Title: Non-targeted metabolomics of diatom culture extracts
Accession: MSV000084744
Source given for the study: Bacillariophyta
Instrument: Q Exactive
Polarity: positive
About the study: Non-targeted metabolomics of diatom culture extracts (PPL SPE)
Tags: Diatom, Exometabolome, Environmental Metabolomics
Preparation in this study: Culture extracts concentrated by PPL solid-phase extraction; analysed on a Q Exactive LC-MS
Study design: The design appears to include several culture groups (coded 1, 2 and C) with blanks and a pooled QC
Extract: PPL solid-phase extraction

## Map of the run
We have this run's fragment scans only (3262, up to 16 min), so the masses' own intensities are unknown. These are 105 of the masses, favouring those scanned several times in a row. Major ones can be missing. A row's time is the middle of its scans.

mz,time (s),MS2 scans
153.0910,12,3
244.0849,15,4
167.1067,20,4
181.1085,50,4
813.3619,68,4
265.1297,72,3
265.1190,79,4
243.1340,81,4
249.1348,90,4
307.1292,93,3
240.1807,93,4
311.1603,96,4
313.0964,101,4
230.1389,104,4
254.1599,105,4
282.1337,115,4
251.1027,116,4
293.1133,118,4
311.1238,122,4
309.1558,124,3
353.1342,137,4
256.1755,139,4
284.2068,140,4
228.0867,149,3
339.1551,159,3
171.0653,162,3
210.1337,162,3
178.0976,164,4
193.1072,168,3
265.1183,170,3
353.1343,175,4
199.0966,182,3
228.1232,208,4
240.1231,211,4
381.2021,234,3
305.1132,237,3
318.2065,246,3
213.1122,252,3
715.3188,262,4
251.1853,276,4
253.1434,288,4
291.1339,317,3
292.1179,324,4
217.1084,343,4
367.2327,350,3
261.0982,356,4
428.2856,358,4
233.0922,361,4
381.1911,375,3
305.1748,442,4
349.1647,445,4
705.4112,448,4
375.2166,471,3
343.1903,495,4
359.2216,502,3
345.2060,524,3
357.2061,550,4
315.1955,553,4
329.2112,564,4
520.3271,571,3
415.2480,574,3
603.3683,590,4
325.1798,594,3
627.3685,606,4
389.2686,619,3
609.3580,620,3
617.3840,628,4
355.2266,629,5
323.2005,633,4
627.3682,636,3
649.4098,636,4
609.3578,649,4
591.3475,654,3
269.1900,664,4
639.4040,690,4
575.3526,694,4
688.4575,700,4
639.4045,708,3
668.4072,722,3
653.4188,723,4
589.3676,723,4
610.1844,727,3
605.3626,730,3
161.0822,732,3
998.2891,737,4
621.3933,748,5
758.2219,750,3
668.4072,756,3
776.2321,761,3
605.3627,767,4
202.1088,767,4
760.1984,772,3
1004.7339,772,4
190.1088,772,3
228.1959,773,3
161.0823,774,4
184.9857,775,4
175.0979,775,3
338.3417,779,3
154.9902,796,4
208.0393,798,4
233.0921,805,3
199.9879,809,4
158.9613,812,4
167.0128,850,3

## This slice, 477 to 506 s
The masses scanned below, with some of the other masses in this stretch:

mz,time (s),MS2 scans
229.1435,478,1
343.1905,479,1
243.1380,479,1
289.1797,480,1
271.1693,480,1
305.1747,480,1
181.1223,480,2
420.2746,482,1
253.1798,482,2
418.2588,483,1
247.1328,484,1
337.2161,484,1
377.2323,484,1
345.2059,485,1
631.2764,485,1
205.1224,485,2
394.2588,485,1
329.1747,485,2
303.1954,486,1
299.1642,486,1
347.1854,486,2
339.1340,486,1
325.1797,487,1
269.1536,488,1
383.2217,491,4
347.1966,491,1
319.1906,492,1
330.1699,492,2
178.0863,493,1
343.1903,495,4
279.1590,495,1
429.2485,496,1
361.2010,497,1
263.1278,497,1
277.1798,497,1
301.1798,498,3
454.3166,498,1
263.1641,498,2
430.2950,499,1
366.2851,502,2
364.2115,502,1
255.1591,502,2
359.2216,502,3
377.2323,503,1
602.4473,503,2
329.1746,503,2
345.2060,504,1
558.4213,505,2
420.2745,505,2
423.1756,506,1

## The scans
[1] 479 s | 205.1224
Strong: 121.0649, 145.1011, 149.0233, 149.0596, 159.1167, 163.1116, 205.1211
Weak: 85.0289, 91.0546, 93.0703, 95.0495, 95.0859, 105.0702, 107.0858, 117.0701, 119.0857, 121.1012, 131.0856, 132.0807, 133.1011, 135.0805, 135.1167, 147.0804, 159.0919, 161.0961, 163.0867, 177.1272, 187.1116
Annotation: The ion is C13H17O2+. (p = 1.00).
Peak formulas, by exact mass:
- 85.0289 C4H5O2+ (C9H12 lost)
- 91.0546 C7H7+ (C6H10O2 lost)
- 93.0703 C7H9+ (C6H8O2 lost)
- 95.0495 C6H7O+ (C7H10O lost)
- 95.0859 C7H11+ (C6H6O2 lost)
- 105.0702 C8H9+ (C5H8O2 lost)
- 107.0858 C8H11+ (C5H6O2 lost)
- 117.0701 C9H9+ (C4H8O2 lost)
- 119.0857 C9H11+ (C4H6O2 lost)
- 121.0649 C8H9O+ (C5H8O lost)
- 131.0856 C10H11+ (C3H6O2 lost)
- 135.1167 C10H15+ (C3H2O2 lost)
- 147.0804 C10H11O+ (C3H6O lost)
- 149.0596 C9H9O2+ (C4H8 lost)
- 159.1167 C12H15+ (CH2O2 lost)
- 161.0961 C11H13O+ (C2H4O lost)
- 163.1116 C11H15O+ (C2H2O lost)
- 177.1272 C12H17O+ (CO lost)
- 187.1116 C13H15O+ (H2O lost)
- 205.1211 C13H17O2+ (precursor)

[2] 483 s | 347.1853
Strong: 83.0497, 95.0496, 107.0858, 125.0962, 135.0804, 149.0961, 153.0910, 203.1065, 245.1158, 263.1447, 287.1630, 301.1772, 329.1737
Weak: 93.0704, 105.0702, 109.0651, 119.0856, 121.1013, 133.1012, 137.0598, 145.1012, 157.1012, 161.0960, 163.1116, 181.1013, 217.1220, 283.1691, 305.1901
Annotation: The ion is C20H27O5+. (p = 0.99).
Peak formulas, by exact mass:
- 83.0497 C5H7O+
- 93.0704 C7H9+
- 95.0496 C6H7O+
- 105.0702 C8H9+
- 107.0858 C8H11+
- 109.0651 C7H9O+
- 119.0856 C9H11+
- 125.0962 C8H13O+
- 137.0598 C8H9O2+
- 153.0910 C9H13O2+ (C11H14O3 lost)
- 157.1012 C12H13+ (C8H14O5 lost)
- 161.0960 C11H13O+ (C9H14O4 lost)
- 163.1116 C11H15O+ (C9H12O4 lost)
- 181.1013 C14H13+ (C6H14O5 lost)
- 203.1065 C13H15O2+ (C7H12O3 lost)
- 217.1220 C14H17O2+ (C6H10O3 lost)
- 283.1691 C19H23O2+ (CH2O2 + H2O lost)

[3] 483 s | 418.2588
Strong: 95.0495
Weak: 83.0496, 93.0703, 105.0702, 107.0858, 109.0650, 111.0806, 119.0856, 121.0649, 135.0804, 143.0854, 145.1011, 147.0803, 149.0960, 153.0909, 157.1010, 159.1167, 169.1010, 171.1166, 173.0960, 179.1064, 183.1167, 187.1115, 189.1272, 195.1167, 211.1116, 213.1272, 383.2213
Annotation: The ion is C24H36NO5+. (p = 1.00).
Peak formulas, by exact mass:
- 83.0496 C5H7O+
- 93.0703 C7H9+
- 95.0495 C6H7O+
- 105.0702 C8H9+
- 107.0858 C8H11+
- 109.0650 C7H9O+
- 111.0806 C7H11O+
- 119.0856 C9H11+
- 121.0649 C8H9O+
- 143.0854 C11H11+
- 147.0803 C10H11O+
- 153.0909 C9H13O2+
- 157.1010 C12H13+
- 159.1167 C12H15+
- 169.1010 C13H13+
- 171.1166 C13H15+
- 173.0960 C12H13O+
- 179.1064 C11H15O2+
- 183.1167 C14H15+
- 187.1115 C13H15O+
- 189.1272 C13H17O+
- 195.1167 C15H15+
- 211.1116 C15H15O+
- 213.1272 C15H17O+
- 383.2213 C24H31O4+ (H2O + NH3 lost)

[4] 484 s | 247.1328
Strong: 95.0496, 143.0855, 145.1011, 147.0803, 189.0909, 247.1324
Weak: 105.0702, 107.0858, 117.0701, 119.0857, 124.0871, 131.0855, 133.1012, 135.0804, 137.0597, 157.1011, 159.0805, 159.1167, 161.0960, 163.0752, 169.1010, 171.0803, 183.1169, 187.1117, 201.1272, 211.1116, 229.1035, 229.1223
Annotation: The ion is C15H19O3+. (p = 1.00).
Peak formulas, by exact mass:
- 95.0496 C6H7O+ (C9H12O2 lost)
- 105.0702 C8H9+ (C7H10O3 lost)
- 107.0858 C8H11+ (C7H8O3 lost)
- 117.0701 C9H9+ (C6H10O3 lost)
- 119.0857 C9H11+ (C6H8O3 lost)
- 131.0855 C10H11+ (C5H8O3 lost)
- 137.0597 C8H9O2+ (C7H10O lost)
- 143.0855 C11H11+ (C4H8O3 lost)
- 147.0803 C10H11O+ (C5H8O2 lost)
- 157.1011 C12H13+ (C3H6O3 lost)
- 159.0805 C11H11O+ (C4H8O2 lost)
- 159.1167 C12H15+ (C3H4O3 lost)
- 161.0960 C11H13O+ (C4H6O2 lost)
- 163.0752 C10H11O2+ (C5H8O lost)
- 169.1010 C13H13+ (C2H6O3 lost)
- 171.0803 C12H11O+ (C3H8O2 lost)
- 183.1169 C14H15+ (CH2O2 + H2O lost)
- 187.1117 C13H15O+ (C2H4O2 lost)
- 189.0909 C12H13O2+ (C3H6O lost)
- 201.1272 C14H17O+ (CH2O2 lost)
- 211.1116 C15H15O+ (2 H2O lost)
- 229.1223 C15H17O2+ (H2O lost)
- 247.1324 C15H19O3+ (precursor)

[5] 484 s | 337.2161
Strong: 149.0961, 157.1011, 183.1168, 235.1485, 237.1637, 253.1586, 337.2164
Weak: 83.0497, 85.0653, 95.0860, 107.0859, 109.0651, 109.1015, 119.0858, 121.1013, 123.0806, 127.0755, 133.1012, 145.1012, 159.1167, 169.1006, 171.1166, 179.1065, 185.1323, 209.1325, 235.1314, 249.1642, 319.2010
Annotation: The ion is C23H29O2+. (p = 0.96).
Peak formulas, by exact mass:
- 83.0497 C5H7O+
- 85.0653 C5H9O+
- 95.0860 C7H11+
- 107.0859 C8H11+
- 109.0651 C7H9O+
- 109.1015 C8H13+
- 119.0858 C9H11+
- 127.0755 C7H11O2+
- 157.1011 C12H13+ (C11H16O2 lost)
- 159.1167 C12H15+ (C11H14O2 lost)
- 169.1006 C13H13+ (C10H16O2 lost)
- 171.1166 C13H15+ (C10H14O2 lost)
- 179.1065 C11H15O2+ (C12H14 lost)
- 183.1168 C14H15+ (C9H14O2 lost)
- 185.1323 C14H17+ (C9H12O2 lost)
- 209.1325 C16H17+ (C7H12O2 lost)
- 235.1485 C18H19+ (C5H10O2 lost)
- 237.1637 C18H21+ (C5H8O2 lost)
- 249.1642 C19H21+ (C4H8O2 lost)
- 253.1586 C18H21O+ (C5H8O lost)
- 337.2164 C23H29O2+ (precursor)

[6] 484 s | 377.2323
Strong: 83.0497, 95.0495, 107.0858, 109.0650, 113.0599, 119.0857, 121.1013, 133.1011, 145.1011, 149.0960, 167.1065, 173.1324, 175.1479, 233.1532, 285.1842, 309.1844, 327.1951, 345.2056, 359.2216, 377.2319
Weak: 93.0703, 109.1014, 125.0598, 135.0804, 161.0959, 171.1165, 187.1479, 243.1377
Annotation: The ion is C22H33O5+. (p = 1.00).
Peak formulas, by exact mass:
- 83.0497 C5H7O+
- 93.0703 C7H9+
- 95.0495 C6H7O+
- 107.0858 C8H11+
- 109.0650 C7H9O+
- 109.1014 C8H13+
- 113.0599 C6H9O2+
- 119.0857 C9H11+
- 125.0598 C7H9O2+
- 161.0959 C11H13O+
- 167.1065 C10H15O2+
- 171.1165 C13H15+
- 173.1324 C13H17+
- 175.1479 C13H19+
- 187.1479 C14H19+ (C8H14O5 lost)
- 233.1532 C15H21O2+ (C7H12O3 lost)
- 243.1377 C16H19O2+ (C6H14O3 lost)
- 309.1844 C21H25O2+
- 327.1951 C21H27O3+
- 345.2056 C21H29O4+ (CH4O lost)
- 359.2216 C22H31O4+ (H2O lost)
- 377.2319 C22H33O5+ (precursor)

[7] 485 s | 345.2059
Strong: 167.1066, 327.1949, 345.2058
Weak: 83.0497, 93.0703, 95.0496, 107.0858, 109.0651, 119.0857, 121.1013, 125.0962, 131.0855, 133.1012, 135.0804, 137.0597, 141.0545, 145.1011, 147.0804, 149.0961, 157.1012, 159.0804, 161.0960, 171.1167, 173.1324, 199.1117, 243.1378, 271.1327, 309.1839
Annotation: The ion is C21H29O4+. (p = 1.00).
Peak formulas, by exact mass:
- 83.0497 C5H7O+
- 93.0703 C7H9+
- 95.0496 C6H7O+
- 107.0858 C8H11+
- 109.0651 C7H9O+
- 119.0857 C9H11+
- 125.0962 C8H13O+
- 131.0855 C10H11+
- 137.0597 C8H9O2+
- 141.0545 C7H9O3+
- 147.0804 C10H11O+ (C11H18O3 lost)
- 157.1012 C12H13+ (C9H16O4 lost)
- 159.0804 C11H11O+ (C10H18O3 lost)
- 161.0960 C11H13O+ (C10H16O3 lost)
- 167.1066 C10H15O2+ (C11H14O2 lost)
- 171.1167 C13H15+ (C8H14O4 lost)
- 173.1324 C13H17+ (C8H12O4 lost)
- 199.1117 C14H15O+ (C7H14O3 lost)
- 243.1378 C16H19O2+ (C5H10O2 lost)
- 271.1327 C17H19O3+ (C4H10O lost)
- 327.1949 C21H27O3+ (H2O lost)
- 345.2058 C21H29O4+ (precursor)

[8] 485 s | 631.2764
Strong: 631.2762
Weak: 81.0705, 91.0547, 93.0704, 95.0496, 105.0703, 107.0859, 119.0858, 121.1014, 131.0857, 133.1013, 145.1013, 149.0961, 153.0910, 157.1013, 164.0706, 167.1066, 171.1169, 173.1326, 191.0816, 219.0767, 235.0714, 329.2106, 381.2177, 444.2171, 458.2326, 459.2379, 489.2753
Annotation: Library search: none. Formula candidates: C34H39N4O8+, score 0.09. Low-mass fragments fit 173.1326 C13H17+, 171.1169 C13H15+, 157.1013 C12H13+, 131.0857 C10H11+, 119.0858 C9H11+, 107.0859 C8H11+, 105.0703 C8H9+, 95.0496 C6H7O+, 93.0704 C7H9+, 91.0547 C7H7+. Commonly read as 91.0547 (benzyl or tropylium), though other structures fit.

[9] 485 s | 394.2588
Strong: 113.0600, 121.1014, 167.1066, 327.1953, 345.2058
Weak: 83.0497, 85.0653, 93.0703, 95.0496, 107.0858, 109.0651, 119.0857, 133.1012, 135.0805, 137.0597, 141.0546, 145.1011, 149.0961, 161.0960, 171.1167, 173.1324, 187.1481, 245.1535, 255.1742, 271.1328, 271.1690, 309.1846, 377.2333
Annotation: The ion is C22H36NO5+. (p = 1.00).
Peak formulas, by exact mass:
- 83.0497 C5H7O+
- 85.0653 C5H9O+
- 93.0703 C7H9+
- 95.0496 C6H7O+
- 107.0858 C8H11+
- 109.0651 C7H9O+
- 113.0600 C6H9O2+
- 119.0857 C9H11+
- 137.0597 C8H9O2+
- 141.0546 C7H9O3+
- 161.0960 C11H13O+
- 167.1066 C10H15O2+
- 171.1167 C13H15+
- 173.1324 C13H17+
- 187.1481 C14H19+
- 245.1535 C16H21O2+ (C6H15NO3 lost)
- 309.1846 C21H25O2+
- 327.1953 C21H27O3+
- 345.2058 C21H29O4+
- 377.2333 C22H33O5+ (NH3 lost)

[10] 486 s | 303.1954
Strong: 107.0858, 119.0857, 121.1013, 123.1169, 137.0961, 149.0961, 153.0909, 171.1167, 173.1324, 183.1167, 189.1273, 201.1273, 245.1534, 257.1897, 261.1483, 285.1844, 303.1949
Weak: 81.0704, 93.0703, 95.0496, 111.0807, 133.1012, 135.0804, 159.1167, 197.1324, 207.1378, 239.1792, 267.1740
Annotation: The ion is C19H27O3+. (p = 1.00).
Peak formulas, by exact mass:
- 81.0704 C6H9+
- 93.0703 C7H9+
- 95.0496 C6H7O+
- 107.0858 C8H11+ (C11H16O3 lost)
- 111.0807 C7H11O+ (C12H16O2 lost)
- 119.0857 C9H11+ (C10H16O3 lost)
- 123.1169 C9H15+ (C10H12O3 lost)
- 137.0961 C9H13O+ (C10H14O2 lost)
- 153.0909 C9H13O2+ (C10H14O lost)
- 159.1167 C12H15+ (C7H12O3 lost)
- 171.1167 C13H15+ (C6H12O3 lost)
- 173.1324 C13H17+ (C6H10O3 lost)
- 183.1167 C14H15+ (C5H12O3 lost)
- 189.1273 C13H17O+ (C6H10O2 lost)
- 197.1324 C15H17+ (C4H10O3 lost)
- 201.1273 C14H17O+ (C5H10O2 lost)
- 207.1378 C13H19O2+ (C6H8O lost)
- 239.1792 C18H23+ (CH2O2 + H2O lost)
- 245.1534 C16H21O2+ (C3H6O lost)
- 257.1897 C18H25O+ (CH2O2 lost)
- 261.1483 C16H21O3+ (C3H6 lost)
- 267.1740 C19H23O+ (2 H2O lost)
- 285.1844 C19H25O2+ (H2O lost)
- 303.1949 C19H27O3+ (precursor)

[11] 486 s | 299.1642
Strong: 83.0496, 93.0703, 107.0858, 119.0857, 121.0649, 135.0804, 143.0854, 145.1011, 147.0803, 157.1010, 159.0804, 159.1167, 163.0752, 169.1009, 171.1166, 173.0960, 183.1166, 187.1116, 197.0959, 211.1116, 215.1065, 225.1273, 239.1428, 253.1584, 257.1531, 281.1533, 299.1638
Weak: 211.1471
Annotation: The ion is C19H23O3+. (p = 1.00).
Peak formulas, by exact mass:
- 83.0496 C5H7O+
- 93.0703 C7H9+
- 107.0858 C8H11+ (C11H12O3 lost)
- 119.0857 C9H11+ (C10H12O3 lost)
- 121.0649 C8H9O+ (C11H14O2 lost)
- 143.0854 C11H11+ (C8H12O3 lost)
- 147.0803 C10H11O+ (C9H12O2 lost)
- 157.1010 C12H13+ (C7H10O3 lost)
- 159.0804 C11H11O+ (C8H12O2 lost)
- 159.1167 C12H15+ (C7H8O3 lost)
- 163.0752 C10H11O2+ (C9H12O lost)
- 169.1009 C13H13+ (C6H10O3 lost)
- 171.1166 C13H15+ (C6H8O3 lost)
- 173.0960 C12H13O+ (C7H10O2 lost)
- 183.1166 C14H15+ (C5H8O3 lost)
- 187.1116 C13H15O+ (C6H8O2 lost)
- 197.0959 C14H13O+ (C5H10O2 lost)
- 211.1116 C15H15O+ (C4H8O2 lost)
- 215.1065 C14H15O2+ (C5H8O lost)
- 225.1273 C16H17O+ (C3H6O2 lost)
- 239.1428 C17H19O+ (C2H4O2 lost)
- 253.1584 C18H21O+ (CH2O2 lost)
- 257.1531 C17H21O2+ (C2H2O lost)
- 281.1533 C19H21O2+ (H2O lost)
- 299.1638 C19H23O3+ (precursor)

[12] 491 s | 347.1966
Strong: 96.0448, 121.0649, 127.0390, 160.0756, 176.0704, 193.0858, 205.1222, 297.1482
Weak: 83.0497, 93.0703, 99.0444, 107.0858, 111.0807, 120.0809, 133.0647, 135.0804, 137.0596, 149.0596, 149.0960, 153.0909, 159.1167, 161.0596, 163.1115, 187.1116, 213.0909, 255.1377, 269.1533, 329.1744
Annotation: Ion formula probably C19H27N2O4+. (p = 0.56).
Peak formulas, by exact mass:
- 83.0497 C5H7O+
- 93.0703 C7H9+
- 96.0448 C5H6NO+
- 99.0444 C5H7O2+
- 107.0858 C8H11+
- 111.0807 C7H11O+
- 120.0809 C8H10N+
- 121.0649 C8H9O+
- 127.0390 C6H7O3+
- 133.0647 C9H9O+
- 137.0596 C8H9O2+
- 149.0596 C9H9O2+ (C10H18N2O2 lost)
- 153.0909 C9H13O2+ (C10H14N2O2 lost)
- 159.1167 C12H15+ (C7H12N2O4 lost)
- 160.0756 C10H10NO+ (C9H17NO3 lost)
- 161.0596 C10H9O2+ (C9H18N2O2 lost)
- 163.1115 C11H15O+ (C8H12N2O3 lost)
- 176.0704 C10H10NO2+ (C9H17NO2 lost)
- 187.1116 C13H15O+ (C6H12N2O3 lost)
- 193.0858 C11H13O3+ (C8H14N2O lost)
- 205.1222 C13H17O2+ (C6H10N2O2 lost)
- 213.0909 C14H13O2+ (C5H14N2O2 lost)
- 255.1377 C17H19O2+ (C2H8N2O2 lost)
- 269.1533 C18H21O2+ (CH6N2O2 lost)

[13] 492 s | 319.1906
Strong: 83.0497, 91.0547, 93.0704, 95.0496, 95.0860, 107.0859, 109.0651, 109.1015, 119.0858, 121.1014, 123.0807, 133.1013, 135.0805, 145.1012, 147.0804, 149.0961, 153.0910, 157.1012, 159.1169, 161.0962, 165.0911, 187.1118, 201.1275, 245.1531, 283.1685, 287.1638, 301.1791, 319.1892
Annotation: C19H27O4+; most likely C19H26O4 as [M+H]+. No structure assigned. (p = 0.75).
Peak formulas, by exact mass:
- 83.0497 C5H7O+
- 91.0547 C7H7+
- 93.0704 C7H9+
- 95.0496 C6H7O+
- 95.0860 C7H11+
- 107.0859 C8H11+
- 109.0651 C7H9O+
- 109.1015 C8H13+
- 119.0858 C9H11+
- 147.0804 C10H11O+ (C9H16O3 lost)
- 153.0910 C9H13O2+ (C10H14O2 lost)
- 157.1012 C12H13+ (C7H14O4 lost)
- 159.1169 C12H15+ (C7H12O4 lost)
- 161.0962 C11H13O+ (C8H14O3 lost)
- 165.0911 C10H13O2+ (C9H14O2 lost)
- 187.1118 C13H15O+ (C6H12O3 lost)
- 201.1275 C14H17O+ (C5H10O3 lost)
- 245.1531 C16H21O2+ (C3H6O2 lost)
- 287.1638 C18H23O3+ (CH4O lost)
- 319.1892 C19H27O4+ (precursor)

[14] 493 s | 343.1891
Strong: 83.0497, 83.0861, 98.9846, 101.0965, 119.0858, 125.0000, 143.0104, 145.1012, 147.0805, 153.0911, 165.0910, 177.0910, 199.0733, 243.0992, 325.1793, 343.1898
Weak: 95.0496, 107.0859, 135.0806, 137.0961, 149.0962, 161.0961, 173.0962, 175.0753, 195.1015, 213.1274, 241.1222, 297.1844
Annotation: Ion formula probably C21H27O4+. This ion alone may not settle the call. (p = 0.80).
Peak formulas, by exact mass:
- 83.0497 C5H7O+
- 83.0861 C6H11+
- 95.0496 C6H7O+
- 101.0965 C6H13O+
- 107.0859 C8H11+
- 119.0858 C9H11+
- 137.0961 C9H13O+
- 147.0805 C10H11O+ (C11H16O3 lost)
- 153.0911 C9H13O2+ (C12H14O2 lost)
- 161.0961 C11H13O+ (C10H14O3 lost)
- 165.0910 C10H13O2+ (C11H14O2 lost)
- 173.0962 C12H13O+ (C9H14O3 lost)
- 175.0753 C11H11O2+ (C10H16O2 lost)
- 177.0910 C11H13O2+ (C10H14O2 lost)
- 195.1015 C11H15O3+ (C10H12O lost)
- 213.1274 C15H17O+ (C6H10O3 lost)
- 241.1222 C16H17O2+ (C5H10O2 lost)
- 297.1844 C20H25O2+ (CH2O2 lost)
- 325.1793 C21H25O3+ (H2O lost)
- 343.1898 C21H27O4+ (precursor)

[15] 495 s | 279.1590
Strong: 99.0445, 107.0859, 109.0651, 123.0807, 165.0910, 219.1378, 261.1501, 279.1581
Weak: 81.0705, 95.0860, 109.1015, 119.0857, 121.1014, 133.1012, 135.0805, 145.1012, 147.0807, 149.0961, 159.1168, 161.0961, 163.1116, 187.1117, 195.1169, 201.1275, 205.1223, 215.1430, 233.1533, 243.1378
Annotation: C16H23O4+; most likely C16H22O4 as [M+H]+. No structure assigned. (p = 0.75).
Peak formulas, by exact mass:
- 81.0705 C6H9+ (C10H14O4 lost)
- 95.0860 C7H11+ (C9H12O4 lost)
- 99.0445 C5H7O2+ (C11H16O2 lost)
- 107.0859 C8H11+ (C8H12O4 lost)
- 109.0651 C7H9O+ (C9H14O3 lost)
- 109.1015 C8H13+ (C8H10O4 lost)
- 119.0857 C9H11+ (C7H12O4 lost)
- 147.0807 C10H11O+ (C6H12O3 lost)
- 159.1168 C12H15+ (C4H8O4 lost)
- 161.0961 C11H13O+ (C5H10O3 lost)
- 163.1116 C11H15O+ (C5H8O3 lost)
- 165.0910 C10H13O2+ (C6H10O2 lost)
- 187.1117 C13H15O+ (C3H8O3 lost)
- 195.1169 C15H15+
- 201.1275 C14H17O+ (C2H6O3 lost)
- 205.1223 C13H17O2+ (C3H6O2 lost)
- 215.1430 C15H19O+ (CH2O2 + H2O lost)
- 219.1378 C14H19O2+ (C2H4O2 lost)
- 233.1533 C15H21O2+ (CH2O2 lost)
- 243.1378 C16H19O2+ (2 H2O lost)
- 279.1581 C16H23O4+ (precursor)

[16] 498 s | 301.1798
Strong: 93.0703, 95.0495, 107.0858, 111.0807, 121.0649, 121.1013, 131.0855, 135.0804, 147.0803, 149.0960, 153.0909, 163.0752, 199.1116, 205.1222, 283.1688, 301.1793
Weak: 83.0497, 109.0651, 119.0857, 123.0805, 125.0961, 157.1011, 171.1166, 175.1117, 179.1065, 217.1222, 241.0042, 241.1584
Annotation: The ion is C19H25O3+. (p = 1.00).
Peak formulas, by exact mass:
- 83.0497 C5H7O+
- 93.0703 C7H9+
- 95.0495 C6H7O+
- 107.0858 C8H11+ (C11H14O3 lost)
- 109.0651 C7H9O+ (C12H16O2 lost)
- 111.0807 C7H11O+ (C12H14O2 lost)
- 119.0857 C9H11+ (C10H14O3 lost)
- 121.0649 C8H9O+ (C11H16O2 lost)
- 125.0961 C8H13O+ (C11H12O2 lost)
- 131.0855 C10H11+ (C9H14O3 lost)
- 147.0803 C10H11O+ (C9H14O2 lost)
- 153.0909 C9H13O2+ (C10H12O lost)
- 157.1011 C12H13+ (C7H12O3 lost)
- 163.0752 C10H11O2+ (C9H14O lost)
- 171.1166 C13H15+ (C6H10O3 lost)
- 175.1117 C12H15O+ (C7H10O2 lost)
- 179.1065 C11H15O2+ (C8H10O lost)
- 199.1116 C14H15O+ (C5H10O2 lost)
- 205.1222 C13H17O2+ (C6H8O lost)
- 217.1222 C14H17O2+ (C5H8O lost)
- 241.1584 C17H21O+ (C2H4O2 lost)
- 283.1688 C19H23O2+ (H2O lost)
- 301.1793 C19H25O3+ (precursor)

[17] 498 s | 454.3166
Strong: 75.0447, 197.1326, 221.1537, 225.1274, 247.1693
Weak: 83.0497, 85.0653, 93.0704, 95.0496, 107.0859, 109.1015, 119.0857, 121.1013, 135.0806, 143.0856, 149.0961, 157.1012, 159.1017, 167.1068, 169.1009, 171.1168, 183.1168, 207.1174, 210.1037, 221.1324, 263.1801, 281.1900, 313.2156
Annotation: C25H44NO6+; most likely C25H40O6 as [M+NH4]+. No structure assigned. (p = 0.90).
Peak formulas, by exact mass:
- 75.0447 C3H7O2+
- 83.0497 C5H7O+
- 85.0653 C5H9O+
- 93.0704 C7H9+
- 95.0496 C6H7O+
- 107.0859 C8H11+
- 109.1015 C8H13+
- 119.0857 C9H11+
- 143.0856 C11H11+
- 157.1012 C12H13+
- 159.1017 C8H15O3+
- 167.1068 C10H15O2+
- 169.1009 C13H13+
- 171.1168 C13H15+
- 183.1168 C14H15+
- 197.1326 C15H17+
- 207.1174 C16H15+
- 221.1324 C17H17+
- 221.1537 C14H21O2+
- 225.1274 C16H17O+
- 247.1693 C16H23O2+

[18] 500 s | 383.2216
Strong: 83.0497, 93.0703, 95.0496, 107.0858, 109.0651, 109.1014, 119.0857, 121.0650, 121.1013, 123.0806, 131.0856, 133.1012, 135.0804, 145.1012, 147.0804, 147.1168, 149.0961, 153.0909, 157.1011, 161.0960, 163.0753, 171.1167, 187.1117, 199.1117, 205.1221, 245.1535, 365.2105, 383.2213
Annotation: The ion is C24H31O4+. (p = 1.00).
Peak formulas, by exact mass:
- 83.0497 C5H7O+
- 93.0703 C7H9+
- 95.0496 C6H7O+
- 107.0858 C8H11+
- 109.0651 C7H9O+
- 109.1014 C8H13+
- 119.0857 C9H11+
- 121.0650 C8H9O+
- 131.0856 C10H11+
- 147.0804 C10H11O+
- 147.1168 C11H15+
- 153.0909 C9H13O2+
- 157.1011 C12H13+
- 161.0960 C11H13O+
- 163.0753 C10H11O2+
- 171.1167 C13H15+
- 187.1117 C13H15O+ (C11H16O3 lost)
- 199.1117 C14H15O+ (C10H16O3 lost)
- 205.1221 C13H17O2+ (C11H14O2 lost)
- 245.1535 C16H21O2+ (C8H10O2 lost)
- 365.2105 C24H29O3+ (H2O lost)
- 383.2213 C24H31O4+ (precursor)

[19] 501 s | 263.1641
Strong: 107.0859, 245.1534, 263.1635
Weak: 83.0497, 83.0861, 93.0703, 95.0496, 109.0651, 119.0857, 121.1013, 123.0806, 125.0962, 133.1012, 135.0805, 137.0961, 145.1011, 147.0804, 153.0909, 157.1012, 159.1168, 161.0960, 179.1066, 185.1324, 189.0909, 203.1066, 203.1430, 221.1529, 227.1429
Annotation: The ion is C16H23O3+. (p = 1.00).
Peak formulas, by exact mass:
- 83.0497 C5H7O+ (C11H16O2 lost)
- 83.0861 C6H11+ (C10H12O3 lost)
- 93.0703 C7H9+ (C9H14O3 lost)
- 95.0496 C6H7O+ (C10H16O2 lost)
- 107.0859 C8H11+ (C8H12O3 lost)
- 109.0651 C7H9O+ (C9H14O2 lost)
- 119.0857 C9H11+ (C7H12O3 lost)
- 125.0962 C8H13O+ (C8H10O2 lost)
- 137.0961 C9H13O+ (C7H10O2 lost)
- 147.0804 C10H11O+ (C6H12O2 lost)
- 153.0909 C9H13O2+ (C7H10O lost)
- 157.1012 C12H13+ (C4H10O3 lost)
- 159.1168 C12H15+ (C4H8O3 lost)
- 161.0960 C11H13O+ (C5H10O2 lost)
- 179.1066 C11H15O2+ (C5H8O lost)
- 185.1324 C14H17+ (C2H6O3 lost)
- 189.0909 C12H13O2+ (C4H10O lost)
- 203.1066 C13H15O2+ (C3H8O lost)
- 203.1430 C14H19O+ (C2H4O2 lost)
- 221.1529 C14H21O2+ (C2H2O lost)
- 227.1429 C16H19O+ (2 H2O lost)
- 245.1534 C16H21O2+ (H2O lost)
- 263.1635 C16H23O3+ (precursor)

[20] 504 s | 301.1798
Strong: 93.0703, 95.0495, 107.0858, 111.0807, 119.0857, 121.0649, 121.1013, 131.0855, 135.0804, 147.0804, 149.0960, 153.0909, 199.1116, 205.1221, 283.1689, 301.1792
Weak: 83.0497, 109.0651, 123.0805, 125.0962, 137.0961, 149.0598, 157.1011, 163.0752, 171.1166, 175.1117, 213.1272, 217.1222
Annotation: The ion is C19H25O3+. (p = 1.00).
Peak formulas, by exact mass:
- 83.0497 C5H7O+
- 93.0703 C7H9+
- 95.0495 C6H7O+
- 107.0858 C8H11+ (C11H14O3 lost)
- 109.0651 C7H9O+ (C12H16O2 lost)
- 111.0807 C7H11O+ (C12H14O2 lost)
- 119.0857 C9H11+ (C10H14O3 lost)
- 121.0649 C8H9O+ (C11H16O2 lost)
- 125.0962 C8H13O+ (C11H12O2 lost)
- 131.0855 C10H11+ (C9H14O3 lost)
- 137.0961 C9H13O+ (C10H12O2 lost)
- 147.0804 C10H11O+ (C9H14O2 lost)
- 149.0598 C9H9O2+ (C10H16O lost)
- 153.0909 C9H13O2+ (C10H12O lost)
- 157.1011 C12H13+ (C7H12O3 lost)
- 163.0752 C10H11O2+ (C9H14O lost)
- 171.1166 C13H15+ (C6H10O3 lost)
- 175.1117 C12H15O+ (C7H10O2 lost)
- 199.1116 C14H15O+ (C5H10O2 lost)
- 205.1221 C13H17O2+ (C6H8O lost)
- 213.1272 C15H17O+ (C4H8O2 lost)
- 217.1222 C14H17O2+ (C5H8O lost)
- 283.1689 C19H23O2+ (H2O lost)
- 301.1792 C19H25O3+ (precursor)

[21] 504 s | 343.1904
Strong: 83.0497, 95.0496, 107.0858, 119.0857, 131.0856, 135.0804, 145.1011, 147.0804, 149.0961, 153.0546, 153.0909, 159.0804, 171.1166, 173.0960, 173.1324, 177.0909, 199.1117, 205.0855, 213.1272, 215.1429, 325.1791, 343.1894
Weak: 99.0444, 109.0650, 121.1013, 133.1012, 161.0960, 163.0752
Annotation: The ion is C21H27O4+. (p = 1.00).
Peak formulas, by exact mass:
- 83.0497 C5H7O+
- 95.0496 C6H7O+
- 99.0444 C5H7O2+
- 107.0858 C8H11+
- 109.0650 C7H9O+
- 119.0857 C9H11+
- 131.0856 C10H11+
- 147.0804 C10H11O+ (C11H16O3 lost)
- 153.0546 C8H9O3+ (C13H18O lost)
- 153.0909 C9H13O2+ (C12H14O2 lost)
- 159.0804 C11H11O+ (C10H16O3 lost)
- 161.0960 C11H13O+ (C10H14O3 lost)
- 163.0752 C10H11O2+ (C11H16O2 lost)
- 171.1166 C13H15+ (C8H12O4 lost)
- 173.0960 C12H13O+ (C9H14O3 lost)
- 173.1324 C13H17+ (C8H10O4 lost)
- 177.0909 C11H13O2+ (C10H14O2 lost)
- 199.1117 C14H15O+ (C7H12O3 lost)
- 205.0855 C12H13O3+ (C9H14O lost)
- 213.1272 C15H17O+ (C6H10O3 lost)
- 215.1429 C15H19O+ (C6H8O3 lost)
- 343.1894 C21H27O4+ (precursor)

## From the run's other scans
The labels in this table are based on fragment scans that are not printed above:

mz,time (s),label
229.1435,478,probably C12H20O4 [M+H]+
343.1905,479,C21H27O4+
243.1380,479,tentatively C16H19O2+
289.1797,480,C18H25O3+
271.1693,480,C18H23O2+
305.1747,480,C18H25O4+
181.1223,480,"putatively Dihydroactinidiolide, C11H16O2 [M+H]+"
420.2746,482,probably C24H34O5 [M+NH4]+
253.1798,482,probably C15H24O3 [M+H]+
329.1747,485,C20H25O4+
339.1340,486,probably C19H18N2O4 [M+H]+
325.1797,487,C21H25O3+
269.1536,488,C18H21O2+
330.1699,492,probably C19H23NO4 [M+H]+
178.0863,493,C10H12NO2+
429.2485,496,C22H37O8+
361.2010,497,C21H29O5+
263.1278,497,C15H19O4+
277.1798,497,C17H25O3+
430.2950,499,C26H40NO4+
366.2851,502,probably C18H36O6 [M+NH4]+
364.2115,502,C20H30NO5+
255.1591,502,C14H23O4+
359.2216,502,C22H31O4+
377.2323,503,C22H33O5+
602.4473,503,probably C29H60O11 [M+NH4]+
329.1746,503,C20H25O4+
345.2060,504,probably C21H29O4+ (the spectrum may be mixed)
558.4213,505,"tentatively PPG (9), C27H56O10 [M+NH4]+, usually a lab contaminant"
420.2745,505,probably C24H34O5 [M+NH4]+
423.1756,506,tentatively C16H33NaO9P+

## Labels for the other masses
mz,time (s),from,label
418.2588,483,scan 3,C24H36NO5+
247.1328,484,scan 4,C15H19O3+
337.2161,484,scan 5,C23H29O2+
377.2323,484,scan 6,C22H33O5+
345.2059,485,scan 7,C21H29O4+
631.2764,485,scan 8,unassigned
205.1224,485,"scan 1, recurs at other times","C13H17O2+ (perhaps background, or a peak's tail)"
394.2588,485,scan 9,C22H36NO5+
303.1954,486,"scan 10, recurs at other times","C19H27O3+ (perhaps background, or a peak's tail)"
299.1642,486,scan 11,C19H23O3+
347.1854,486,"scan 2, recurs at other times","C20H27O5+ (perhaps background, or a peak's tail)"
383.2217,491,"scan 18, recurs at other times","C24H31O4+ (perhaps background, or a peak's tail)"
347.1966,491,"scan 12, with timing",probably [M+NH4]+ of the molecule that gives 330.1699 (C19H23NO4)
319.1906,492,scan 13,probably C19H26O4 [M+H]+
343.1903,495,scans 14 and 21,tentatively C21H27O4+
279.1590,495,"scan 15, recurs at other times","probably C16H22O4 [M+H]+ (perhaps background, or a peak's tail)"
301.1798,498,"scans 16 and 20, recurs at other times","C19H25O3+ (perhaps background, or a peak's tail)"
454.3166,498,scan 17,probably C25H40O6 [M+NH4]+
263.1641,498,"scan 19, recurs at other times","C16H23O3+ (perhaps background, or a peak's tail)"

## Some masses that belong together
- At 492 s, 2 masses probably come from one molecule, C19H23NO4: 330.1699 [M+H]+ and 347.1966 [M+NH4]+.